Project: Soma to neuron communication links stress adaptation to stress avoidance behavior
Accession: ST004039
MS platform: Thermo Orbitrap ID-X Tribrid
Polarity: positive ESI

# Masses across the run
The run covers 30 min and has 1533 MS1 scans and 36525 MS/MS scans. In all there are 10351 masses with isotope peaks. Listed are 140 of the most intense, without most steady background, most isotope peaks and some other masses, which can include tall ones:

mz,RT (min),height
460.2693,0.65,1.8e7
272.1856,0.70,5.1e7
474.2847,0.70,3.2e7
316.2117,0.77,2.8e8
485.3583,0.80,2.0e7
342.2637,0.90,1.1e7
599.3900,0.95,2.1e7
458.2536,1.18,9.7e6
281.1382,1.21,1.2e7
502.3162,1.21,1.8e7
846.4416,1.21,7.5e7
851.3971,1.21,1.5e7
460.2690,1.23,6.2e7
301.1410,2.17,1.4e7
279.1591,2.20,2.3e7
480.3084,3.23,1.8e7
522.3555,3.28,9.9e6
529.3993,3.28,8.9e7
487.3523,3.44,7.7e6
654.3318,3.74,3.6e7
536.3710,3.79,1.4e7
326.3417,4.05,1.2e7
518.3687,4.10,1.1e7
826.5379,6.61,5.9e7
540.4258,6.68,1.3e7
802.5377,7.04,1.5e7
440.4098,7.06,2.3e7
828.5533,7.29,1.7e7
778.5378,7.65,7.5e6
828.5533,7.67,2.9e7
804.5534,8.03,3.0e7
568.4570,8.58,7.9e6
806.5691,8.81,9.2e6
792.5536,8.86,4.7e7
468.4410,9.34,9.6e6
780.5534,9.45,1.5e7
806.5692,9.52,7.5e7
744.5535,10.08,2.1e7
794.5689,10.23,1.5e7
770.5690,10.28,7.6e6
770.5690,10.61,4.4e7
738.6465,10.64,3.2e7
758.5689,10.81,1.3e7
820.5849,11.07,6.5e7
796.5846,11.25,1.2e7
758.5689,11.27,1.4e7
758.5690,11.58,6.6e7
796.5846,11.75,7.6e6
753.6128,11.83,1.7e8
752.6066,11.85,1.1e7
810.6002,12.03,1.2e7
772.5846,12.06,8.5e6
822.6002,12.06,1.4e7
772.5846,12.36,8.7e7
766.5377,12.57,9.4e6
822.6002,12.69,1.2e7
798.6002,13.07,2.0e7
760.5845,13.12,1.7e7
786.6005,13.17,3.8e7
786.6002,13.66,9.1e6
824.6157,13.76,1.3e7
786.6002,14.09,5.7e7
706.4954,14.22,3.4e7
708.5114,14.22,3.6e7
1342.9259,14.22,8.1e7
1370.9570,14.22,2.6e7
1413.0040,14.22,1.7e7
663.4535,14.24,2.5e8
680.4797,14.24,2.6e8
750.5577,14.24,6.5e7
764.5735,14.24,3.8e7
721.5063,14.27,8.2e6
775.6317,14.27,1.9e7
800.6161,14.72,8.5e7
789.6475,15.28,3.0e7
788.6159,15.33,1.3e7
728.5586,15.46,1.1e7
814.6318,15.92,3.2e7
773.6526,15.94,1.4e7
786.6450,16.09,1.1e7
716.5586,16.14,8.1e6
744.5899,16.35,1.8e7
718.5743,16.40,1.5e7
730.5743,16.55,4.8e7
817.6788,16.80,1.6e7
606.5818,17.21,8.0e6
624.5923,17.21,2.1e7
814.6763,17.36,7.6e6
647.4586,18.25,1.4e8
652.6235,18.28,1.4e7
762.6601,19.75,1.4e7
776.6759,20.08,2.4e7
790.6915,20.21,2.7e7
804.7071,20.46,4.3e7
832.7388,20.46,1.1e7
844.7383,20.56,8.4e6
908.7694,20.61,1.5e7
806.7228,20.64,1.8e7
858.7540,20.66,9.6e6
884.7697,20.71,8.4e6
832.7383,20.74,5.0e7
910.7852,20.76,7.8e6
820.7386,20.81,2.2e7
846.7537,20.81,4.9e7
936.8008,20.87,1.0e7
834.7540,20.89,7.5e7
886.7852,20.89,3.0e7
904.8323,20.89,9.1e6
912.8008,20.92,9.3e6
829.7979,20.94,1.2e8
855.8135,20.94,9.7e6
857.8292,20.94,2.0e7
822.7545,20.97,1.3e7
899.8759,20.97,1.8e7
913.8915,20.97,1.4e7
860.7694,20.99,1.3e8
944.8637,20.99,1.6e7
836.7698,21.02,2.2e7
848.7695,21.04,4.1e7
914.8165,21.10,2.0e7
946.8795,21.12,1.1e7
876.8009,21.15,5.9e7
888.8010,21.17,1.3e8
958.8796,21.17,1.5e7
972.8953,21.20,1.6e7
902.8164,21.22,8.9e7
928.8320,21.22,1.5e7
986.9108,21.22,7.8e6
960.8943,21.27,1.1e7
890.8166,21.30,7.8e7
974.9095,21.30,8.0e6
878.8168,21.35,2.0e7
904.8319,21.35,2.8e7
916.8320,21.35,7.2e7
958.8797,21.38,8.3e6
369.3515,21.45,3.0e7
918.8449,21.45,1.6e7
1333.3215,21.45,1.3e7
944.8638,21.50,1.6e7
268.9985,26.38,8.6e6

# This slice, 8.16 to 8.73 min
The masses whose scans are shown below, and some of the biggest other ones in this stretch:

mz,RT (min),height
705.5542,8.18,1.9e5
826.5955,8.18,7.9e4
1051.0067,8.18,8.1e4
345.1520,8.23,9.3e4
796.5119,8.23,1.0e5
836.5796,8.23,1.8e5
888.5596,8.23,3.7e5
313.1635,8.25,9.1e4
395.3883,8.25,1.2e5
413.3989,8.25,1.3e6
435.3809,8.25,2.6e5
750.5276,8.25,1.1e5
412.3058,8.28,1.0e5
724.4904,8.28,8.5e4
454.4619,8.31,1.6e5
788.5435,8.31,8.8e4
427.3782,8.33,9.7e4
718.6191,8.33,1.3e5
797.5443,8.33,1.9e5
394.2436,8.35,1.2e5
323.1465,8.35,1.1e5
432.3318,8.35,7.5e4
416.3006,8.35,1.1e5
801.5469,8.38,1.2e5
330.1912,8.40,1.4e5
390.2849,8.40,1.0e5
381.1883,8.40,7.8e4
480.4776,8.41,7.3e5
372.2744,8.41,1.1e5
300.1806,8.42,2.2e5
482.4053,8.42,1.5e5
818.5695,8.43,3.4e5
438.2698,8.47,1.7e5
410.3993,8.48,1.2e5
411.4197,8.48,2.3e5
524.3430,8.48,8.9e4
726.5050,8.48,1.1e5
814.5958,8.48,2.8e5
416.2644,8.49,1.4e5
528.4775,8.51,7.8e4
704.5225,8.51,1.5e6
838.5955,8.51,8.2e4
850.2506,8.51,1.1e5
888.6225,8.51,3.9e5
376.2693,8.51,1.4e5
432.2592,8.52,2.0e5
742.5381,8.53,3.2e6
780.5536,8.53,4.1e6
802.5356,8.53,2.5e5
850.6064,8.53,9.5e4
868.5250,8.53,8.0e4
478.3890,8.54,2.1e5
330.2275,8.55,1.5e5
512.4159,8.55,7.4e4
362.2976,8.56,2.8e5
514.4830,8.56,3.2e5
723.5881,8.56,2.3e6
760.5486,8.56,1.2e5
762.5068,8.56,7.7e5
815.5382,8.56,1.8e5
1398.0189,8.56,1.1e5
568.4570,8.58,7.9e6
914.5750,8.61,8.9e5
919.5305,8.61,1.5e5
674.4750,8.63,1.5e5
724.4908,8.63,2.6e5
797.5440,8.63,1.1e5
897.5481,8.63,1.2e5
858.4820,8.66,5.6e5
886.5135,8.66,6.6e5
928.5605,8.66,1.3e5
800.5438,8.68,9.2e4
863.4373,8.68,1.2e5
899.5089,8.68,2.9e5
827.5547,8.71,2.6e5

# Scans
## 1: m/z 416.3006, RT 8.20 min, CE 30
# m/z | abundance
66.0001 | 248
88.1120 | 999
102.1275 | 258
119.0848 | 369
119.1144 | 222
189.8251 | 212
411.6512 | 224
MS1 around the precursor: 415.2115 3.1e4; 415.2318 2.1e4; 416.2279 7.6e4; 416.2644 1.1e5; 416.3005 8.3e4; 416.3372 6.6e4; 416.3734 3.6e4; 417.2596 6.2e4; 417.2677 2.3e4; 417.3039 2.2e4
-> Small ions: 102.1275 C6H16N+, 88.1120 C5H14N+. The spectrum may be mixed.

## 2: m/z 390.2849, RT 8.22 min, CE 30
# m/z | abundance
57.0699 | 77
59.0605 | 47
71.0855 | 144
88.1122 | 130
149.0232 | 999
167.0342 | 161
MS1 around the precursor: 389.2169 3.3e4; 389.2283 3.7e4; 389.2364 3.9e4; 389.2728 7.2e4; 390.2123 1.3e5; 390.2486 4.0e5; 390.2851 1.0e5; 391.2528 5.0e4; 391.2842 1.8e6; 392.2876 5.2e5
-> Best ion formula, uncertain: C20H40NO6+. Another ion of the same compound would help confirm this. (p = 0.80) The spectrum may be mixed.
Peak assignments:
- 57.0699 C4H9+
- 71.0855 C5H11+
- 88.1122 C5H14N+
- 149.0232 C8H5O3+
- 167.0342 C8H7O4+

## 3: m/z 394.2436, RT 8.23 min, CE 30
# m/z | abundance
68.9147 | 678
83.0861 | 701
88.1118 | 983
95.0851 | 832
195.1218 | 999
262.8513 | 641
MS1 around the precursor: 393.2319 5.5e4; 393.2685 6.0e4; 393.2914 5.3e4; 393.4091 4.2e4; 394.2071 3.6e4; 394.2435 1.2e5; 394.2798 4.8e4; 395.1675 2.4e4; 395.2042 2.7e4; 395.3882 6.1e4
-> Best ion formula, uncertain: C18H36NO8+. Another ion of the same compound would help confirm this. (p = 0.72) The spectrum may be mixed.
Peak assignments:
- 83.0861 C6H11+
- 88.1118 C5H14N+
- 95.0851 C7H11+
- 195.1218 C8H19O5+

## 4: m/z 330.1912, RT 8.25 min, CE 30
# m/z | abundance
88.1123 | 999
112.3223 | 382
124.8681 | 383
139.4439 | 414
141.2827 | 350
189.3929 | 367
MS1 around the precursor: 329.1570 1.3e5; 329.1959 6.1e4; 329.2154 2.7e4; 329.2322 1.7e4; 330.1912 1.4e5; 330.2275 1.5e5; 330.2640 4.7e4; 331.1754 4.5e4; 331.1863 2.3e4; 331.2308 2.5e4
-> Best ion formula, uncertain: C16H28NO6+. A better scan would help confirm this. Much of the strong signal is not assigned to this ion. The spectrum may be mixed.

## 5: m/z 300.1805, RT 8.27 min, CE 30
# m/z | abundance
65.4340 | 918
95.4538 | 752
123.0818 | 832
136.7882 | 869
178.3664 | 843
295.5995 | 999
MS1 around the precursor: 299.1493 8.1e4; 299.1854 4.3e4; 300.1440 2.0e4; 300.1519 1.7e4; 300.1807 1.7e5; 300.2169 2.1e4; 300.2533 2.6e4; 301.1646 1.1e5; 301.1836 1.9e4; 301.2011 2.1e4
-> Best ion formula, uncertain: C15H26NO5+. Another ion of the same compound would help confirm this. Much of the strong signal is not assigned to this ion.

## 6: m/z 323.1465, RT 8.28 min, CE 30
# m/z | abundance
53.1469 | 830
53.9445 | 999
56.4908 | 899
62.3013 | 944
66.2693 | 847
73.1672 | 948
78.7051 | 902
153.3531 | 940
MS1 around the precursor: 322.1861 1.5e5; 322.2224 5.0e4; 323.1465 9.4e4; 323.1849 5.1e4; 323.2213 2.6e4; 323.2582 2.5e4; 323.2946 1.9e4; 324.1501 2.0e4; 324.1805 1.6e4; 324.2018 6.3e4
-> Best ion formula, uncertain: C15H24NaO6+. Another ion of the same compound would help confirm this. Much of the strong signal is not assigned to this ion. The spectrum may be mixed.

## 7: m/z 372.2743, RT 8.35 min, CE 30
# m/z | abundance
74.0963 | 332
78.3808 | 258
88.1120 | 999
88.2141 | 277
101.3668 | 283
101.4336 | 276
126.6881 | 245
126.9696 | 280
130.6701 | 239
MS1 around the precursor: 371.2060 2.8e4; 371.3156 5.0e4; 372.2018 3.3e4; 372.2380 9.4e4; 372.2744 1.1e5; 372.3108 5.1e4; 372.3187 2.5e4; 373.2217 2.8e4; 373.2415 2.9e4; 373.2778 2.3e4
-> Best ion formula, uncertain: C20H38NO5+. Much of the strong signal is not assigned to this ion. The spectrum may be mixed.

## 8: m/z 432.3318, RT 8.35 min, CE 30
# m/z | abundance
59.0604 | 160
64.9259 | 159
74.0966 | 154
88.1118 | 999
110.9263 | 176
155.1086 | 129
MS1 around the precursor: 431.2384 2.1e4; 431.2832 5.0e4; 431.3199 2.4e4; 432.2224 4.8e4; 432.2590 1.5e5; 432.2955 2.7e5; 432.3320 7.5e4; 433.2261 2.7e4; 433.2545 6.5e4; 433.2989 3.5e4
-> Candidate ion formulas, none certain: C23H46NO6+, score 0.57. Under C23H46NO6+: peaks explained: 88.1118 C5H14N+, 74.0966 C4H12N+. The spectrum may be mixed.

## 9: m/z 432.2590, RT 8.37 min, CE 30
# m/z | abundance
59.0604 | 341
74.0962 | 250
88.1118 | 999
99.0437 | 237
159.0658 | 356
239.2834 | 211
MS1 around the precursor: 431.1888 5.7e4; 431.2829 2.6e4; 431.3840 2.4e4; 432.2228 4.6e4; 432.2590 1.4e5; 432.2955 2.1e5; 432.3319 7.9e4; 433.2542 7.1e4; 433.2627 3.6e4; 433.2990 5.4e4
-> Small ions: 99.0437 C5H7O2+, 88.1118 C5H14N+, 74.0962 C4H12N+, 59.0604 C2H7N2+. The spectrum may be mixed.

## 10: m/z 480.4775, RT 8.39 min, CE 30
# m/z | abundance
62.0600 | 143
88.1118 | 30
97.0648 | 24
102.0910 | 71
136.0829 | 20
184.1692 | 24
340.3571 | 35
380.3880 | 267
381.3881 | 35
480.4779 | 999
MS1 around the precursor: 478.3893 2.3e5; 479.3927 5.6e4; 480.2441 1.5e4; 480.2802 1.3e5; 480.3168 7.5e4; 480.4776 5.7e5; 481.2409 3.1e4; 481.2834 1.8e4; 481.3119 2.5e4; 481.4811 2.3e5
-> Best ion formula, uncertain: C31H62NO2+. (p = 0.75).
Peak assignments:
- 62.0600 C2H8NO+
- 88.1118 C5H14N+
- 97.0648 C6H9O+
- 102.0910 C5H12NO+
- 184.1692 C11H22NO+
- 340.3571 C22H46NO+
- 380.3880 C25H50NO+
- 480.4779 C31H62NO2+ (precursor)

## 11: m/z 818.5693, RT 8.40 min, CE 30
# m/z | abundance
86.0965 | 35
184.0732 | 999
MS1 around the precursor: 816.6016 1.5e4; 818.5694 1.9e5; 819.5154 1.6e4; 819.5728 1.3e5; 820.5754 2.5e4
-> The ion is C47H81NO8P+. (p = 0.94).
Peak assignments:
- 184.0732 C5H15NO4P+

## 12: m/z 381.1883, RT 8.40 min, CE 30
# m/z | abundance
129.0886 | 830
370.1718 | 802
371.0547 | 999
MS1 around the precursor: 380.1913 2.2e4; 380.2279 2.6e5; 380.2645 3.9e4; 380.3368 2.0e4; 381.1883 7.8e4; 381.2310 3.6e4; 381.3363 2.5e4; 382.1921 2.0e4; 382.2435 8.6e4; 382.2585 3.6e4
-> Best ion formula, uncertain: C18H30NaO7+. Another ion of the same compound would help confirm this. Much of the strong signal is not assigned to this ion. The spectrum may be mixed.

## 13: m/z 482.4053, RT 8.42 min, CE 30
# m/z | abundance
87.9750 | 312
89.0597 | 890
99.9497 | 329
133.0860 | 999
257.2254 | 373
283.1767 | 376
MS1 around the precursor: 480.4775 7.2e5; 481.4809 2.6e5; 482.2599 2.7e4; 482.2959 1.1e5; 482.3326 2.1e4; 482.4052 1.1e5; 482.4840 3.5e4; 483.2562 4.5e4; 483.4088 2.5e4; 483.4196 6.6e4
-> C25H56NO7+; most likely C25H52O7 as [M+NH4]+. No structure assigned. (p = 0.95).
Peak assignments:
- 257.2254 C19H29+

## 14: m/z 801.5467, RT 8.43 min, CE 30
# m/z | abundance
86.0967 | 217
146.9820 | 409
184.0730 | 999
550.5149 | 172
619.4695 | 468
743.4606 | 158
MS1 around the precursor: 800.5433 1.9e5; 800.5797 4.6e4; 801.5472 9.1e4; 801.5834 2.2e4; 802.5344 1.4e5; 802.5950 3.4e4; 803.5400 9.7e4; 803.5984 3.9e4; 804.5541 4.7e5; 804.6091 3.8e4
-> Best ion formula, uncertain: C43H79NO10P+. What was isolated is the M+1 isotope of that ion. (p = 0.87)

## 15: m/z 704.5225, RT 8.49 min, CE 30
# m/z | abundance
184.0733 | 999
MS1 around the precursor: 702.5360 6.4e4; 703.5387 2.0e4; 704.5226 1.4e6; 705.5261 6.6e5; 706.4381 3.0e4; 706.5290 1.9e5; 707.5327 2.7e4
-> [M+H]+ of PC 30:1, C38H74NO8P. (p = 0.98).
Peak assignments:
- 184.0733 C5H15NO4P+

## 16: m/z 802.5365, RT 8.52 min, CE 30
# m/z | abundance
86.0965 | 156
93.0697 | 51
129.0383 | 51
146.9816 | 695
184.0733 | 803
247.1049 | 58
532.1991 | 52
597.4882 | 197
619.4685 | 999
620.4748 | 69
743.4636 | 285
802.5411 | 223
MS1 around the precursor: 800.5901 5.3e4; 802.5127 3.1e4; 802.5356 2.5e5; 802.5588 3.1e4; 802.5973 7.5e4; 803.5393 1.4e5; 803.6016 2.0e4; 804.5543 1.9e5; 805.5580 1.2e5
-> C44H78NNaO8P+; most likely C44H78NO8P as [M+Na]+. No structure assigned. (p = 0.95).
Peak assignments:
- 86.0965 C5H12N+
- 93.0697 C7H9+
- 146.9816 C2H5NaO4P+
- 597.4882 C39H65O4+
- 802.5411 C44H78NNaO8P+ (precursor)

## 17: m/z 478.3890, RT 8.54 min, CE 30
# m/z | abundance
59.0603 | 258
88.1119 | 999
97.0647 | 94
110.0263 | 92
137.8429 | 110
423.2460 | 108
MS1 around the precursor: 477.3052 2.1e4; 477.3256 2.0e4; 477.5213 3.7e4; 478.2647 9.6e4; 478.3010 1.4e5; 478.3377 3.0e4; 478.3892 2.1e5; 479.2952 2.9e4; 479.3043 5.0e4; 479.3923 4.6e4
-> Best ion formula, uncertain: C29H52NO4+. A better scan would help confirm this. (p = 0.81) The spectrum may be mixed.
Peak assignments:
- 88.1119 C5H14N+
- 97.0647 C6H9O+

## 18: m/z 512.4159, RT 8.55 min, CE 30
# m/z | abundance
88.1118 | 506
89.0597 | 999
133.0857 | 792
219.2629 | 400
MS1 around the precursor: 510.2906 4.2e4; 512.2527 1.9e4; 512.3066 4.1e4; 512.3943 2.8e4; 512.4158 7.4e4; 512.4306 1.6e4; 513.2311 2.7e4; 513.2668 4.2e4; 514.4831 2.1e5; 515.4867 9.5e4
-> Best ion formula, uncertain: C26H58NO8+. (p = 0.85) The spectrum may be mixed.
Peak assignments:
- 89.0597 C4H9O2+
- 133.0857 C6H13O3+

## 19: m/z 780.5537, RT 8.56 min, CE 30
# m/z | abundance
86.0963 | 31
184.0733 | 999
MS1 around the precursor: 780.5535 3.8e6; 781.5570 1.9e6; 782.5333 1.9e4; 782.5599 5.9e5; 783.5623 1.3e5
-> Appears at about the same time as scan 16, and the two masses fit one molecule, C44H78NO8P, as [M+Na]+ there and [M+H]+ here. So this ion is probably C44H79NO8P+.
Peak assignments:
- 184.0733 C5H15NO4P+

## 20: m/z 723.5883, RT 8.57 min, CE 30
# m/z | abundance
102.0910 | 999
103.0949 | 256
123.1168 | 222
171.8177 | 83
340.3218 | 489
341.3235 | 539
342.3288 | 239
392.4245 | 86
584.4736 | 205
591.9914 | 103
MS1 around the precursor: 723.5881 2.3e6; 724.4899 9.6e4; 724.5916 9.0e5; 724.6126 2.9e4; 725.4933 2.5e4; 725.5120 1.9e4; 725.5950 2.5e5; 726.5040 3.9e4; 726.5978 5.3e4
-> Best ion formula, uncertain: C42H79N2O7+. A better scan would help confirm this.

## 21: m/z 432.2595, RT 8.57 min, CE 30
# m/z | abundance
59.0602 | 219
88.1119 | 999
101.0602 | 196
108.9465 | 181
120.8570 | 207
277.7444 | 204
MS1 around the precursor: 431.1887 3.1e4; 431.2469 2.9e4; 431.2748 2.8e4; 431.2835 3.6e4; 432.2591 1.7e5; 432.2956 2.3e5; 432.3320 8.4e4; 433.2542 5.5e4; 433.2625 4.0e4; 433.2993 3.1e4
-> Small ions: 88.1119 C5H14N+, 59.0602 C2H7N2+. The spectrum may be mixed.

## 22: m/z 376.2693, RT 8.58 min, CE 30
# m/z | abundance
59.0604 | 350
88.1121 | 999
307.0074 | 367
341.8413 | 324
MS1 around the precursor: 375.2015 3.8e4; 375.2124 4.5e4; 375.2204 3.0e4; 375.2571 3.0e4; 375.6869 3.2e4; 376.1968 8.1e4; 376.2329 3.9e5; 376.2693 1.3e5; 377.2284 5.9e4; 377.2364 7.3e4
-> Best ion formula, uncertain: C19H38NO6+. A better scan would help confirm this. Much of the strong signal is not assigned to this ion. The spectrum may be mixed.

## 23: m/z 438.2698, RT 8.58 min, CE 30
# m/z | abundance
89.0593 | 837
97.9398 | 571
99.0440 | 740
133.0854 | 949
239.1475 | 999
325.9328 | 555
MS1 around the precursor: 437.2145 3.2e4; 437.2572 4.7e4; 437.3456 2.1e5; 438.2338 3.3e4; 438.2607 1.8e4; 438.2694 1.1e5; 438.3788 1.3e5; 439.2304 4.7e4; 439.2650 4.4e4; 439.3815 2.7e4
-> Best ion formula, uncertain: C20H40NO9+. The call may need more than this one scan. (p = 0.78) The spectrum may be mixed.
Peak assignments:
- 89.0593 C4H9O2+
- 99.0440 C5H7O2+
- 133.0854 C6H13O3+

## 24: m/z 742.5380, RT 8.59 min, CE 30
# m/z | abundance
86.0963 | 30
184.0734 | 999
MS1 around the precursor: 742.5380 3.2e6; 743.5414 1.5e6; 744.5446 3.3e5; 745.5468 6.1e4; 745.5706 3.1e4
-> C41H77NO8P+; most likely C41H76NO8P as [M+H]+. No structure assigned. (p = 0.98).
Peak assignments:
- 184.0734 C5H15NO4P+

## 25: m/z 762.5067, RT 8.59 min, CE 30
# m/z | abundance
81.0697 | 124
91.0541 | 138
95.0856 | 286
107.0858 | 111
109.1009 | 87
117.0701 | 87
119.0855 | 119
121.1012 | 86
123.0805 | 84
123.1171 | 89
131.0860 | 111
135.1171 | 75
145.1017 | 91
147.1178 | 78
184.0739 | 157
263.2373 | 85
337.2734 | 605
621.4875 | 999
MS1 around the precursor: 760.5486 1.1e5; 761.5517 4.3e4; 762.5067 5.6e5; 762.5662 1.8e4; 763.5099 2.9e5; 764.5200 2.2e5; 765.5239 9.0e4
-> The ion is C43H73NO8P+. (p = 1.00).
Peak assignments:
- 81.0697 C6H9+
- 91.0541 C7H7+
- 95.0856 C7H11+
- 107.0858 C8H11+
- 109.1009 C8H13+
- 117.0701 C9H9+
- 119.0855 C9H11+
- 121.1012 C9H13+
- 123.0805 C8H11O+
- 123.1171 C9H15+
- 131.0860 C10H11+
- 135.1171 C10H15+
- 145.1017 C11H13+
- 184.0739 C5H15NO4P+
- 263.2373 C18H31O+
- 337.2734 C21H37O3+
- 621.4875 C41H65O4+

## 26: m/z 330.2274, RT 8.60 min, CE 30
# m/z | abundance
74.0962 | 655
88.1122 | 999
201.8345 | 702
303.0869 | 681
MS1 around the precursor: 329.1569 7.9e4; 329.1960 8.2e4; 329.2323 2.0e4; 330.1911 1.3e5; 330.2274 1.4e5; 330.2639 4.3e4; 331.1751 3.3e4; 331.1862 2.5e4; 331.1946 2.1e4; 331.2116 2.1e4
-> The ion is C17H32NO5+. (p = 1.00).
Chance of each structure for C17H28O5 [M+NH4]+:
- Arteether, CCOC1OC2OC3(C)CCC4C(C)CCC(C1C)C24OO3 (0.26)
- none of these (0.74)
Peak assignments:
- 74.0962 C4H12N+
- 88.1122 C5H14N+

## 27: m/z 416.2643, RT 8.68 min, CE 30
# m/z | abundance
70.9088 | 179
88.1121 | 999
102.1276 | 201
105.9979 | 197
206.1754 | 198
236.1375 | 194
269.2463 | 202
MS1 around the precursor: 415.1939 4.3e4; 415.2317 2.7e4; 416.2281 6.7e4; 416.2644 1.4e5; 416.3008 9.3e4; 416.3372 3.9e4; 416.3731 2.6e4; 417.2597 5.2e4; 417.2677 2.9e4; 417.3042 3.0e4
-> Small ions: 102.1276 C6H16N+, 88.1121 C5H14N+. The spectrum may be mixed.

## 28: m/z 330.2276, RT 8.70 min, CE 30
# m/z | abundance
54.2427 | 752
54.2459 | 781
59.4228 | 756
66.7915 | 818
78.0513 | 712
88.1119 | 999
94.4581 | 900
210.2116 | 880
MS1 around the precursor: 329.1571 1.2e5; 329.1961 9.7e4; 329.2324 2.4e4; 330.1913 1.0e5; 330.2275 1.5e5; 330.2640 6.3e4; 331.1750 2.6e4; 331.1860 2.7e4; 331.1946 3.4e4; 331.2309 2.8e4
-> Best ion formula, uncertain: C17H32NO5+. Much of the strong signal is not assigned to this ion. The spectrum may be mixed.

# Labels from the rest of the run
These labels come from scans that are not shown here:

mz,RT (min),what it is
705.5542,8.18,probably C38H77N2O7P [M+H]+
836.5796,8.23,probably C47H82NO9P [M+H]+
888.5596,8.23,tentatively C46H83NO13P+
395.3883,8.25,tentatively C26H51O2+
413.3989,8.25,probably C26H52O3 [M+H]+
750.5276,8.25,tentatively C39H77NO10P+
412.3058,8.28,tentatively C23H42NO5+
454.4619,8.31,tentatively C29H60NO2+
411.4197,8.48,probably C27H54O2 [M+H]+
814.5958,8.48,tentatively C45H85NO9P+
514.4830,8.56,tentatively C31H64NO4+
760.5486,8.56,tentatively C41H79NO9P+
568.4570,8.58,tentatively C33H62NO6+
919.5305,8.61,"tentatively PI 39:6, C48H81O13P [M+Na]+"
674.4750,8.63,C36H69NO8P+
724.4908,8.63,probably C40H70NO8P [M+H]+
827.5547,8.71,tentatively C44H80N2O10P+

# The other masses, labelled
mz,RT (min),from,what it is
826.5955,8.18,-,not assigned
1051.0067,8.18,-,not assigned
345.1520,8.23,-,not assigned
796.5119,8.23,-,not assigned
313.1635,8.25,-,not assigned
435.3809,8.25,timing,probably [M+Na]+ of the molecule that gives 413.3989 (C26H52O3)
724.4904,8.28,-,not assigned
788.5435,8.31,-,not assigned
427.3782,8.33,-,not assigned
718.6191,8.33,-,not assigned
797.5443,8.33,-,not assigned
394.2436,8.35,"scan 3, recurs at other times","tentatively C18H36NO8+ (the spectrum may be mixed) (perhaps background, or a peak's tail)"
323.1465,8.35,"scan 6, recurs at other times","tentatively C15H24NaO6+ (the spectrum may be mixed) (perhaps background, or a peak's tail)"
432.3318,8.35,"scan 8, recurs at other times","not assigned (perhaps background, or a peak's tail)"
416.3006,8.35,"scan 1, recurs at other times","not assigned (perhaps background, or a peak's tail)"
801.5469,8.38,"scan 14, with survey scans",probably an isotope peak of 800.5435
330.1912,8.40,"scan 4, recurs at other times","tentatively C16H28NO6+ (the spectrum may be mixed) (perhaps background, or a peak's tail)"
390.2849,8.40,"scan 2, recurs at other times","tentatively C20H40NO6+ (the spectrum may be mixed) (perhaps background, or a peak's tail)"
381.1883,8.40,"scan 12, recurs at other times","tentatively C18H30NaO7+ (the spectrum may be mixed) (perhaps background, or a peak's tail)"
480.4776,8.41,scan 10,tentatively C31H62NO2+
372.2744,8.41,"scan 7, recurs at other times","tentatively C20H38NO5+ (the spectrum may be mixed) (perhaps background, or a peak's tail)"
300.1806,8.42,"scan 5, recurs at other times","tentatively C15H26NO5+ (the spectrum may be mixed) (perhaps background, or a peak's tail)"
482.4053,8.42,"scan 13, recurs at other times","probably C25H52O7 [M+NH4]+ (perhaps background, or a peak's tail)"
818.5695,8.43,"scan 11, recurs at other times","C47H81NO8P+ (perhaps background, or a peak's tail)"
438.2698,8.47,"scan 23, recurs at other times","tentatively C20H40NO9+ (the spectrum may be mixed) (perhaps background, or a peak's tail)"
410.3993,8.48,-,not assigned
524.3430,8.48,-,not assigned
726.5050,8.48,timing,probably [M+Na]+ of the molecule that gives 704.5225 (PC 30:1)
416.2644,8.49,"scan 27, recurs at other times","not assigned (perhaps background, or a peak's tail)"
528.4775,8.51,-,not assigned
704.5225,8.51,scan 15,"PC 30:1, C38H74NO8P [M+H]+"
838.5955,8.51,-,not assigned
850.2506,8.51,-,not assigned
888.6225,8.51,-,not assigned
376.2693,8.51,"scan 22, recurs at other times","tentatively C19H38NO6+ (the spectrum may be mixed) (perhaps background, or a peak's tail)"
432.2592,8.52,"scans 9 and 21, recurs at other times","not assigned (perhaps background, or a peak's tail)"
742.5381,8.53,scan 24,probably C41H76NO8P [M+H]+
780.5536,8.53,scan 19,probably C44H78NO8P [M+H]+
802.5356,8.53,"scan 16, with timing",probably [M+Na]+ of the molecule that gives 780.5536 (C44H78NO8P)
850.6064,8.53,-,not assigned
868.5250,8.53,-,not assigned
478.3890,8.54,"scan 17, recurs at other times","tentatively C29H52NO4+ (the spectrum may be mixed) (perhaps background, or a peak's tail)"
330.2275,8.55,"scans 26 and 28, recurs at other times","C17H32NO5+ (perhaps background, or a peak's tail)"
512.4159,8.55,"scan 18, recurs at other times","tentatively C26H58NO8+ (the spectrum may be mixed) (perhaps background, or a peak's tail)"
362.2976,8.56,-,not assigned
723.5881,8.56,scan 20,tentatively C42H79N2O7+
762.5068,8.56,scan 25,C43H73NO8P+
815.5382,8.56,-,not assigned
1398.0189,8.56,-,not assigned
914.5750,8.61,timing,probably [M+NH4]+ of the molecule that gives 919.5305 (tentatively PI 39:6)
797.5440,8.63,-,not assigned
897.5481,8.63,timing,probably [M+H]+ of the molecule that gives 919.5305 (tentatively PI 39:6)
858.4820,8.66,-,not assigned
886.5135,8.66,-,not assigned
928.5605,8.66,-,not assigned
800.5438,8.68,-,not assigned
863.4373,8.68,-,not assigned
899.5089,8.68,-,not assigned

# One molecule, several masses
- At 8.25 min, 2 masses probably come from one molecule, C26H52O3: 413.3989 [M+H]+ and 435.3809 [M+Na]+.
- At 8.51 min, 2 masses probably come from one molecule, PC 30:1 (C38H74NO8P): 704.5225 [M+H]+ and 726.5050 [M+Na]+.
- At 8.53 min, 2 masses probably come from one molecule, C44H78NO8P: 780.5536 [M+H]+ and 802.5356 [M+Na]+.
- At 8.61 min, 3 masses probably come from one molecule, tentatively PI 39:6 (C48H81O13P): 919.5305 [M+Na]+, 897.5481 [M+H]+ and 914.5750 [M+NH4]+.